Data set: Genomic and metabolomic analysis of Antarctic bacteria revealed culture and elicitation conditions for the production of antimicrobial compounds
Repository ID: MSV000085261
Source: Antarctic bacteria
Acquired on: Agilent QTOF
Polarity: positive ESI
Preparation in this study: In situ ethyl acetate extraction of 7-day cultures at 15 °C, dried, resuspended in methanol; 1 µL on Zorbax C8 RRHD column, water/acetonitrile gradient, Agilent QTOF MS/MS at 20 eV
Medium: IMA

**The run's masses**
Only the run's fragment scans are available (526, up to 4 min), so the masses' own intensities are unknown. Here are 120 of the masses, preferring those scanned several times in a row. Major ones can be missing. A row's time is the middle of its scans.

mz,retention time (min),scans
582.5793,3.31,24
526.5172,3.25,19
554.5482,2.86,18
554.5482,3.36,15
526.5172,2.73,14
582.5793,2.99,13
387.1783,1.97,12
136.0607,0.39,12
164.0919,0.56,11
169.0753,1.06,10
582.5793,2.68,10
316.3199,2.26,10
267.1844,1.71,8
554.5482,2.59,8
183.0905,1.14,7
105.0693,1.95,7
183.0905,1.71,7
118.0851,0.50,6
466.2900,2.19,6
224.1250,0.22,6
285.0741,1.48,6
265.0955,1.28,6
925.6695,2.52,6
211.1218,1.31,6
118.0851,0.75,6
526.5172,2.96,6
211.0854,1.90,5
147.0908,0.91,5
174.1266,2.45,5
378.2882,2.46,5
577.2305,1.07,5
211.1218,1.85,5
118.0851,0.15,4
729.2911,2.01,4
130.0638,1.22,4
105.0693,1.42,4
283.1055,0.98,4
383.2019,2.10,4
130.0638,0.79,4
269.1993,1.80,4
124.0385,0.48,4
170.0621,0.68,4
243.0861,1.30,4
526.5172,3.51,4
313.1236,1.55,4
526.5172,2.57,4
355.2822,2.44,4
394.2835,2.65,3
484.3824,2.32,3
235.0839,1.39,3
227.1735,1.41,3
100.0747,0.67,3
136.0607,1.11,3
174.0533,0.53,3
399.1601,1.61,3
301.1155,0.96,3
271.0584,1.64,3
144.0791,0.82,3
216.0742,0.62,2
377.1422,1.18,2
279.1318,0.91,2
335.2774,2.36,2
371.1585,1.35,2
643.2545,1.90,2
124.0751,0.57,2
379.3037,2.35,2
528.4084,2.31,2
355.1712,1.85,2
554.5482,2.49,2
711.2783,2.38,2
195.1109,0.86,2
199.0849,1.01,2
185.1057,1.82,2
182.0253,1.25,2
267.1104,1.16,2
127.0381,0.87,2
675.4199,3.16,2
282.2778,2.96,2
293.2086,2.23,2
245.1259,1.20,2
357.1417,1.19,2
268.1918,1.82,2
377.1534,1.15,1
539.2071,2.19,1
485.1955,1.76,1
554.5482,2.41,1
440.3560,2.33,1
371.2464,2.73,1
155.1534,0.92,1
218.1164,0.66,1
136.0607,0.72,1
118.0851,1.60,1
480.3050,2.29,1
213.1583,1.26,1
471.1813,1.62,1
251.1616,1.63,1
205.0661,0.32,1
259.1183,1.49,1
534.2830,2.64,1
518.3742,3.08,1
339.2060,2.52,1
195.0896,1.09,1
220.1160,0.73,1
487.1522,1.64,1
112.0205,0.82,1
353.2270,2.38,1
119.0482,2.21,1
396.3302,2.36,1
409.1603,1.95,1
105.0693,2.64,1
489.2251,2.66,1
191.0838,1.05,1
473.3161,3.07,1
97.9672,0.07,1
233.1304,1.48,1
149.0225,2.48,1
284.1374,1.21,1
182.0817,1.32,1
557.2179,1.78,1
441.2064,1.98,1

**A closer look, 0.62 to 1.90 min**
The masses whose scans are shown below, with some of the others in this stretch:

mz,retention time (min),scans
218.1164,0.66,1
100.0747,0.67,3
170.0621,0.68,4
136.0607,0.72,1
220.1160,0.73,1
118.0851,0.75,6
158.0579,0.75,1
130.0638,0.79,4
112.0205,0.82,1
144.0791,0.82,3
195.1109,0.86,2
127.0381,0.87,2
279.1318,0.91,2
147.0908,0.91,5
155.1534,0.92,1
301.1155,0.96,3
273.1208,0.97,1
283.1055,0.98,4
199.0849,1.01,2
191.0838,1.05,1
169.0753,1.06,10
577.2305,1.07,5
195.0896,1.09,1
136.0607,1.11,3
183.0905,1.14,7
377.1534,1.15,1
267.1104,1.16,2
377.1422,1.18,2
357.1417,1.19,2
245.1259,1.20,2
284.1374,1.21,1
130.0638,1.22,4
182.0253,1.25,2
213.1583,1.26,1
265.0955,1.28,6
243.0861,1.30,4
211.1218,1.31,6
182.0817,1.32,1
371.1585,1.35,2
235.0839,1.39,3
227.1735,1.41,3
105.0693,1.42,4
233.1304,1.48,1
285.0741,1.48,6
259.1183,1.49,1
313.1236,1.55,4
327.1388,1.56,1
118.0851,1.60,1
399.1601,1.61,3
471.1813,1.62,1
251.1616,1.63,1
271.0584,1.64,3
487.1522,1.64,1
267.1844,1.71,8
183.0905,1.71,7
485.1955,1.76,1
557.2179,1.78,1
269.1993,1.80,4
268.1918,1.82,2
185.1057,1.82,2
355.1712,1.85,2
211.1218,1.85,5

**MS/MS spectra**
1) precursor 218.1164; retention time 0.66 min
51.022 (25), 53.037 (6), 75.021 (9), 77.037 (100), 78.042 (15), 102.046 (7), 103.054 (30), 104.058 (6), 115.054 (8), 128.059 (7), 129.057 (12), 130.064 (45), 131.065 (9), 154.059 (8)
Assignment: Likely formula C13H15NO2 ([M+H]+, ion C13H16NO2+). Class: Indoles and derivatives.
Fragment ions:
- 51.022 = C4H3+
- 53.037 = C4H5+
- 77.037 = C6H5+
- 103.054 = C8H7+
- 115.054 = C9H7+
- 130.064 = C9H8N+

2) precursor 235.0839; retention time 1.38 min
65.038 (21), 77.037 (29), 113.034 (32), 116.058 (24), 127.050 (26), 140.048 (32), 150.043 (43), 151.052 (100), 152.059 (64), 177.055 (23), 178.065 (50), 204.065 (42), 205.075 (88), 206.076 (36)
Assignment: Likely formula C15H10N2O ([M+H]+, ion C15H11N2O+). Some main peaks are unassigned, so the spectrum may be mixed.

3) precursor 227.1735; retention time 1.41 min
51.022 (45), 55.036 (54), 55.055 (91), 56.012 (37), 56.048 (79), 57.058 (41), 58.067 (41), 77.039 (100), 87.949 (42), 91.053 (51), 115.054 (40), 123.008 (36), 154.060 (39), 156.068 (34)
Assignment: Likely formula C12H22N2O2 ([M+H]+, ion C12H23N2O2+). This scan alone may not settle the call.
Chance of each structure for C12H22N2O2 [M+H]+:
- 1-N,2-N-bis(prop-2-enoxy)cyclohexane-1,2-diamine, C=CCONC1CCCCC1NOCC=C, p=0.31
- 1-(2-aminoethylamino)-2-cyclooct-2-yn-1-yloxyethanol, NCCNC(O)COC1C#CCCCCC1, p=0.03
- none of these, p=0.66
Fragment ions:
- 51.022 = C4H3+
- 55.055 = C4H7+
- 56.012 = C2H2NO+
- 56.048 = C3H6N+
- 77.039 = C6H5+
- 91.053 = C7H7+
- 115.054 = C9H7+

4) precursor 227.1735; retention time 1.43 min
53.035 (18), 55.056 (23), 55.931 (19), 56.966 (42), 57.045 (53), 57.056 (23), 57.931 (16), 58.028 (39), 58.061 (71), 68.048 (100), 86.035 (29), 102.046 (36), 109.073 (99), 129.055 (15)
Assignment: Best ion formula, uncertain: C12H23N2O2+. This scan alone may not settle the call. Some main peaks are unassigned, so the spectrum may be mixed.

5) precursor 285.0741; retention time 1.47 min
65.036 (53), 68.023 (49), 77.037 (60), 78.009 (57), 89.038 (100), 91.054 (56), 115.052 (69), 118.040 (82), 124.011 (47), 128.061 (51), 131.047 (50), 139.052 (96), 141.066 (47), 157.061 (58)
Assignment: Ion formula C16H13O5+; adduct and structure open. This scan alone may not settle the call. Some main peaks are unassigned, so the spectrum may be mixed.

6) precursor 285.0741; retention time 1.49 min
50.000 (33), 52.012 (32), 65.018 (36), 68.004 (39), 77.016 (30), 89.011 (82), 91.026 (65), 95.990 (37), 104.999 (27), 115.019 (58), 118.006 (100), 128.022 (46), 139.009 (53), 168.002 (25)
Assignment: Ion formula C16H13O5+; adduct and structure open. This scan alone may not settle the call. Some main peaks are unassigned, so the spectrum may be mixed.

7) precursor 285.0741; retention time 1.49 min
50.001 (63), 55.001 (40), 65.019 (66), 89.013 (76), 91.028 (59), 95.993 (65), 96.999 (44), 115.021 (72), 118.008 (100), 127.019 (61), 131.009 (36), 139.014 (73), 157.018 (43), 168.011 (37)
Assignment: Best ion formula, uncertain: C16H13O5+. This scan alone may not settle the call. Some main peaks are unassigned, so the spectrum may be mixed.

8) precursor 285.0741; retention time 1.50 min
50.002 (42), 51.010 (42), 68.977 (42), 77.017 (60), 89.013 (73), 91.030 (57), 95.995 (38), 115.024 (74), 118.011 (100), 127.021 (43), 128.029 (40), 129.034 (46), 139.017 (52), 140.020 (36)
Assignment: Ion formula C16H13O5+; adduct and structure open. This scan alone may not settle the call. Some main peaks are unassigned, so the spectrum may be mixed.

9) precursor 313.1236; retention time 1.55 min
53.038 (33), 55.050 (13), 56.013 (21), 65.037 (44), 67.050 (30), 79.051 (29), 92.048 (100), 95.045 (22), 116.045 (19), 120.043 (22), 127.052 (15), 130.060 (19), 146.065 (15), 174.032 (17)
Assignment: Small ions: 56.013 C2H2NO+, 53.038 C4H5+. Formula: undetermined. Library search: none.

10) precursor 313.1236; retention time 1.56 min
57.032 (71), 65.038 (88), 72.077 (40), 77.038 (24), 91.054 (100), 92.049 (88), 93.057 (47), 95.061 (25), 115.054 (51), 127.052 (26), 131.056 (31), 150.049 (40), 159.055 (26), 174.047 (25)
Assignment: Small ions: 95.061 C5H7N2+, 91.054 C7H7+, 57.032 C3H5O+. Formula: undetermined. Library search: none.

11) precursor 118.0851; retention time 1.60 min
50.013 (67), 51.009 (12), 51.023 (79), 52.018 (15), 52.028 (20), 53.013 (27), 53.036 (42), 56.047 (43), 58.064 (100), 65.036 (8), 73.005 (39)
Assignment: Ion formula C5H12NO2+; adduct and structure open. Some main peaks are unassigned, so the spectrum may be mixed.

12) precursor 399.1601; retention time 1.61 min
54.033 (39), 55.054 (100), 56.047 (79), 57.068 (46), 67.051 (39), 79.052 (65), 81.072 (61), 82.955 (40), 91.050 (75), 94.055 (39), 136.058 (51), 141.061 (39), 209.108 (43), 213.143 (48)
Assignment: Small ions: 55.054 C4H7+, 54.033 C3H4N+. Formula: undetermined. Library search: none.

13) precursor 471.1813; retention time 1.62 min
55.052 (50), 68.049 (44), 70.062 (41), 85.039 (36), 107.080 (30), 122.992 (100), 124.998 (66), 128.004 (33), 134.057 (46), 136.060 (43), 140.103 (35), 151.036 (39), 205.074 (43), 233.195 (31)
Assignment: Small ions: 85.039 C3H5N2O+, 55.052 C4H7+. Formula: undetermined. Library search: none.

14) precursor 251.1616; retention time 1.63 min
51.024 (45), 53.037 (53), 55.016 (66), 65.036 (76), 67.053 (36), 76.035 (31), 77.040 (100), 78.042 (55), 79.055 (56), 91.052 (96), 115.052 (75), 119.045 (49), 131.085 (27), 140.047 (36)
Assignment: Ion formula C15H23O3+; adduct and structure open. This scan alone may not settle the call. Some main peaks are unassigned, so the spectrum may be mixed.

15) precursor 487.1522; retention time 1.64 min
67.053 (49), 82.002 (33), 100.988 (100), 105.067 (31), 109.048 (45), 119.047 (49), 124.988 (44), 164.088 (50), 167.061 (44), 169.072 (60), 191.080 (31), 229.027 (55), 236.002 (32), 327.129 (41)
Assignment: Small ions: 109.048 C3H9O4+. Formula: undetermined. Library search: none.

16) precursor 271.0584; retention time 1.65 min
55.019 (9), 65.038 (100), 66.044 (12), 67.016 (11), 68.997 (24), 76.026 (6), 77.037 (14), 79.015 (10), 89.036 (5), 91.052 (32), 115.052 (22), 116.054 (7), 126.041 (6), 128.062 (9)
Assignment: Ion formula C15H11O5+; adduct and structure open. This scan alone may not settle the call.
Fragment ions:
- 65.038 = C5H5+
- 68.997 = C3HO2+
- 115.052 = C9H7+

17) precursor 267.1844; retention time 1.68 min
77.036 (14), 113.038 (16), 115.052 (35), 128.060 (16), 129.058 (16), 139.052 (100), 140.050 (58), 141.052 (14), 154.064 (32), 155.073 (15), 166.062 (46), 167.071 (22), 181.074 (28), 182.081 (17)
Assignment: Likely calcium adduct ion: CaC14H29NO+.

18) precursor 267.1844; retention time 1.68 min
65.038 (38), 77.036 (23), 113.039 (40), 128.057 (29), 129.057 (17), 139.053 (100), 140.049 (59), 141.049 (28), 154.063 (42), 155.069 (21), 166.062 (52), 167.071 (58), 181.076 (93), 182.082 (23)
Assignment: Likely calcium adduct ion: CaC14H29NO+.

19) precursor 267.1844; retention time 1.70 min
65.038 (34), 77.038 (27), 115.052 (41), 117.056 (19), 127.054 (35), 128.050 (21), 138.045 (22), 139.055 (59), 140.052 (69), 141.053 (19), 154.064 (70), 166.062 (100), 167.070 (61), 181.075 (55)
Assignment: Likely calcium adduct ion: CaC14H29NO+.

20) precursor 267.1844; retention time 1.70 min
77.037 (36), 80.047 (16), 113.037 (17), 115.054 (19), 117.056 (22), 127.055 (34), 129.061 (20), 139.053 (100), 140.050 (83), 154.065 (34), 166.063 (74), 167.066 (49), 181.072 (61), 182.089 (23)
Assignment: Likely calcium adduct ion: CaC14H29NO+.

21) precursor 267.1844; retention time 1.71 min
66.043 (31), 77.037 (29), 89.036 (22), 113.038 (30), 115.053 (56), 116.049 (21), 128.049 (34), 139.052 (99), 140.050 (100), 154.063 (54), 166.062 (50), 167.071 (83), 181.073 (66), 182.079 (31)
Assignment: Likely calcium adduct ion: CaC14H29NO+.

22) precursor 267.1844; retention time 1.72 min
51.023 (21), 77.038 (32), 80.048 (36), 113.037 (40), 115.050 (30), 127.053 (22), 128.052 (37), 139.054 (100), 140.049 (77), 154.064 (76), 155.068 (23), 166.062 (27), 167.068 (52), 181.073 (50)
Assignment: Likely calcium adduct ion: CaC14H29NO+.

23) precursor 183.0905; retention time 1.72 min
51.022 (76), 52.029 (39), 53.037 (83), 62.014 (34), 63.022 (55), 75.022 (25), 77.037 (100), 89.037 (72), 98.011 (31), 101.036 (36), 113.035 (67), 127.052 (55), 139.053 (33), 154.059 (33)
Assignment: Likely formula C12H10N2 ([M+H]+, ion C12H11N2+).

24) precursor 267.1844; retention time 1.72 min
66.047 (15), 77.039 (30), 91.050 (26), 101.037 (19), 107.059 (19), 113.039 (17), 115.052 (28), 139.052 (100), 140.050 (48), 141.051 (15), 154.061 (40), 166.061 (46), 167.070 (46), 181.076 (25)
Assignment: Likely calcium adduct ion: CaC14H29NO+.

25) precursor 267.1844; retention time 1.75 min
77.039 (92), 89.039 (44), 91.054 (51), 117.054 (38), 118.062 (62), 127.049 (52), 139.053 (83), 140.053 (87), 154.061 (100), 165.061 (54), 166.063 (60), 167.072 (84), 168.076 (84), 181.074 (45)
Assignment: Best ion formula, uncertain: C18H23N2+. This scan alone may not settle the call. Some main peaks are unassigned, so the spectrum may be mixed.

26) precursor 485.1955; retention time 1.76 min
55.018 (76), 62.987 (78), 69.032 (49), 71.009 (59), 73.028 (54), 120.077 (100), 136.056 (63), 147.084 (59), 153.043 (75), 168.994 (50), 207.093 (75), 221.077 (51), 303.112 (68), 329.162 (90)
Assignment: Best ion formula, uncertain: C21H34NaO11+. Another ion of the same compound would help confirm this.

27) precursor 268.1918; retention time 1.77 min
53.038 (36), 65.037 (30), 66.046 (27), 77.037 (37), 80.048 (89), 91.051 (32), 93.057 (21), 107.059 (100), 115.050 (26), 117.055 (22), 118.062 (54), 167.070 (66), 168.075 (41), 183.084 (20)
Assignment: Formula candidates: C15H26NO3+, score 0.37. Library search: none.

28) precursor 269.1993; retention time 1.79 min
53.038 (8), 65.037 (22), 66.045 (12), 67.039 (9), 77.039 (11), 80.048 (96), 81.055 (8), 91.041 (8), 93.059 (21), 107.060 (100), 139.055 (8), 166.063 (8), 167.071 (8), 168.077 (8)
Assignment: Likely 6PPD, CC(C)CC(C)Nc1ccc(Nc2ccccc2)cc1 (C18H24N2, [M+H]+). Class: Organonitrogen compounds.
Chance of each structure for C18H24N2 [M+H]+:
- 6PPD, CC(C)CC(C)Nc1ccc(Nc2ccccc2)cc1, p=0.88
- 4-N-hexan-2-yl-1-N-phenylbenzene-1,4-diamine, CCCCC(C)Nc1ccc(Nc2ccccc2)cc1, p=0.04
- none of these, p=0.08
Fragment ions:
- 53.038 = C4H5+
- 65.037 = C5H5+
- 77.039 = C6H5+ phenyl
- 80.048 = C5H6N+
- 107.060 = C6H7N2+
- 139.055 = C11H7+

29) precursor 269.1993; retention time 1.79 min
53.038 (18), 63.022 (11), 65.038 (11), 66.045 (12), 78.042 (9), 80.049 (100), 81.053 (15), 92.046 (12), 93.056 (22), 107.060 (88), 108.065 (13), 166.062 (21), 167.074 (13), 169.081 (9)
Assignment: Likely 6PPD, CC(C)CC(C)Nc1ccc(Nc2ccccc2)cc1 (C18H24N2, [M+H]+).
Chance of each structure for C18H24N2 [M+H]+:
- 6PPD, CC(C)CC(C)Nc1ccc(Nc2ccccc2)cc1, p=0.87
- 4-N-hexan-2-yl-1-N-phenylbenzene-1,4-diamine, CCCCC(C)Nc1ccc(Nc2ccccc2)cc1, p=0.04
- none of these, p=0.09
Fragment ions:
- 53.038 = C4H5+
- 63.022 = C5H3+
- 65.038 = C5H5+
- 80.049 = C5H6N+
- 107.060 = C6H7N2+

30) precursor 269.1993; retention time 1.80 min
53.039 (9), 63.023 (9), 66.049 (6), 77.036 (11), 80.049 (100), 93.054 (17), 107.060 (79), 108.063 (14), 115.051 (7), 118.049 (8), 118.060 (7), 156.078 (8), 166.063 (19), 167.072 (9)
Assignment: Likely formula C18H24N2 ([M+H]+, ion C18H25N2+). This scan alone may not settle the call.
Chance of each structure for C18H24N2 [M+H]+:
- 6PPD, CC(C)CC(C)Nc1ccc(Nc2ccccc2)cc1, p=0.22
- 4-N-hexan-2-yl-1-N-phenylbenzene-1,4-diamine, CCCCC(C)Nc1ccc(Nc2ccccc2)cc1, p=0.11
- none of these, p=0.67
Fragment ions:
- 53.039 = C4H5+
- 63.023 = C5H3+
- 80.049 = C5H6N+
- 107.060 = C6H7N2+

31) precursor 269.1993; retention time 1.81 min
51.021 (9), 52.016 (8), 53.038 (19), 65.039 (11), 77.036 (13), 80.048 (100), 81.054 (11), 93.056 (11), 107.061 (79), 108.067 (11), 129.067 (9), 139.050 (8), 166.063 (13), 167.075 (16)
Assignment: Likely 6PPD, CC(C)CC(C)Nc1ccc(Nc2ccccc2)cc1 (C18H24N2, [M+H]+). Class: Organonitrogen compounds.
Chance of each structure for C18H24N2 [M+H]+:
- 6PPD, CC(C)CC(C)Nc1ccc(Nc2ccccc2)cc1, p=0.87
- 4-N-hexan-2-yl-1-N-phenylbenzene-1,4-diamine, CCCCC(C)Nc1ccc(Nc2ccccc2)cc1, p=0.04
- none of these, p=0.09
Fragment ions:
- 53.038 = C4H5+
- 65.039 = C5H5+
- 80.048 = C5H6N+
- 107.061 = C6H7N2+

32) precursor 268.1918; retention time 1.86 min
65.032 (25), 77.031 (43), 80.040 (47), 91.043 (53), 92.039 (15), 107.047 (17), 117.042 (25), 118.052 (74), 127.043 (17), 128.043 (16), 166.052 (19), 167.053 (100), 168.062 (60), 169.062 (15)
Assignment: Formula: undetermined. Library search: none.

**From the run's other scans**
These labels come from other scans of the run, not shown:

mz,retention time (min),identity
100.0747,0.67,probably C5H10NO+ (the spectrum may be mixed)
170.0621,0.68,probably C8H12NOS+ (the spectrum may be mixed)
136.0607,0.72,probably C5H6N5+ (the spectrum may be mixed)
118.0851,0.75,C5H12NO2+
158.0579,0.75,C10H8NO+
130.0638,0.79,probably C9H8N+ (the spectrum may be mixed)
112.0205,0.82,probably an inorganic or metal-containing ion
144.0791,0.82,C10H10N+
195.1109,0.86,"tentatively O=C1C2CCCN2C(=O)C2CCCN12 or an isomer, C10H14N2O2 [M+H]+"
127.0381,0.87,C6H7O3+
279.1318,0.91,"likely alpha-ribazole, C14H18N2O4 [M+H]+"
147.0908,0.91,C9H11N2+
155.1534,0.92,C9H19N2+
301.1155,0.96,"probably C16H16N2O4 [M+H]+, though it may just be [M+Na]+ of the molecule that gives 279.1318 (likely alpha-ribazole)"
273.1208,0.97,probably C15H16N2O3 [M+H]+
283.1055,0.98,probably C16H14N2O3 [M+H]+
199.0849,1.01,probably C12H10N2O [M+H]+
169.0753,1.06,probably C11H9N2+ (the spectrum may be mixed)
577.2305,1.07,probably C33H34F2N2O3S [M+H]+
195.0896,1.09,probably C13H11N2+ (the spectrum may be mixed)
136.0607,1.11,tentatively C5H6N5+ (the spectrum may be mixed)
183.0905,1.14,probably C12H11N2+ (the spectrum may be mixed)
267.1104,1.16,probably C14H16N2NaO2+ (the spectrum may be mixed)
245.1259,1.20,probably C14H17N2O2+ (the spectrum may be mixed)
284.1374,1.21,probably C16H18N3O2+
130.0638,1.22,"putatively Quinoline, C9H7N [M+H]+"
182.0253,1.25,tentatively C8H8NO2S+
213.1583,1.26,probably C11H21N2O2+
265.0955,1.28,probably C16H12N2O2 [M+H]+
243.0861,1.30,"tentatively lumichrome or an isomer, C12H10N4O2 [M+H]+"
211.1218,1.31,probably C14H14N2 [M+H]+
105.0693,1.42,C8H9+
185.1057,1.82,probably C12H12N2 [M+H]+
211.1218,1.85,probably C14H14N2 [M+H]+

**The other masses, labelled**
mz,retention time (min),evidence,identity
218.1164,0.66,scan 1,probably C13H15NO2 [M+H]+
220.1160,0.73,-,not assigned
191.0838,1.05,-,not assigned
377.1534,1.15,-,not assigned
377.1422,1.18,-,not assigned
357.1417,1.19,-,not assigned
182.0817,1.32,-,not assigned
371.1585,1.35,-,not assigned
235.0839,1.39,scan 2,probably C15H10N2O [M+H]+ (the spectrum may be mixed)
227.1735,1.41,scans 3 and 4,probably C12H22N2O2 [M+H]+
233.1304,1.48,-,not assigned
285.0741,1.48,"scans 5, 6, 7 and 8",probably C16H13O5+ (the spectrum may be mixed)
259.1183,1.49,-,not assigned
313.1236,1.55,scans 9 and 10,not assigned
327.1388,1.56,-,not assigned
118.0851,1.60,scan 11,probably C5H12NO2+ (the spectrum may be mixed)
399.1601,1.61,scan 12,not assigned
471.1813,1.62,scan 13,not assigned
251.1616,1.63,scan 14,probably C15H23O3+ (the spectrum may be mixed)
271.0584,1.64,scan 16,probably C15H11O5+
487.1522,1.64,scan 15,not assigned
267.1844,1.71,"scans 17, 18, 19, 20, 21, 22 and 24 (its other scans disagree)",probably a calcium adduct ion
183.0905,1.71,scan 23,probably C12H10N2 [M+H]+
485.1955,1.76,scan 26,tentatively C21H34NaO11+
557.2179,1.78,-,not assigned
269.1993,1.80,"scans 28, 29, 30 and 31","likely 6PPD, C18H24N2 [M+H]+, usually a lab contaminant"
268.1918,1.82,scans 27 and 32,not assigned
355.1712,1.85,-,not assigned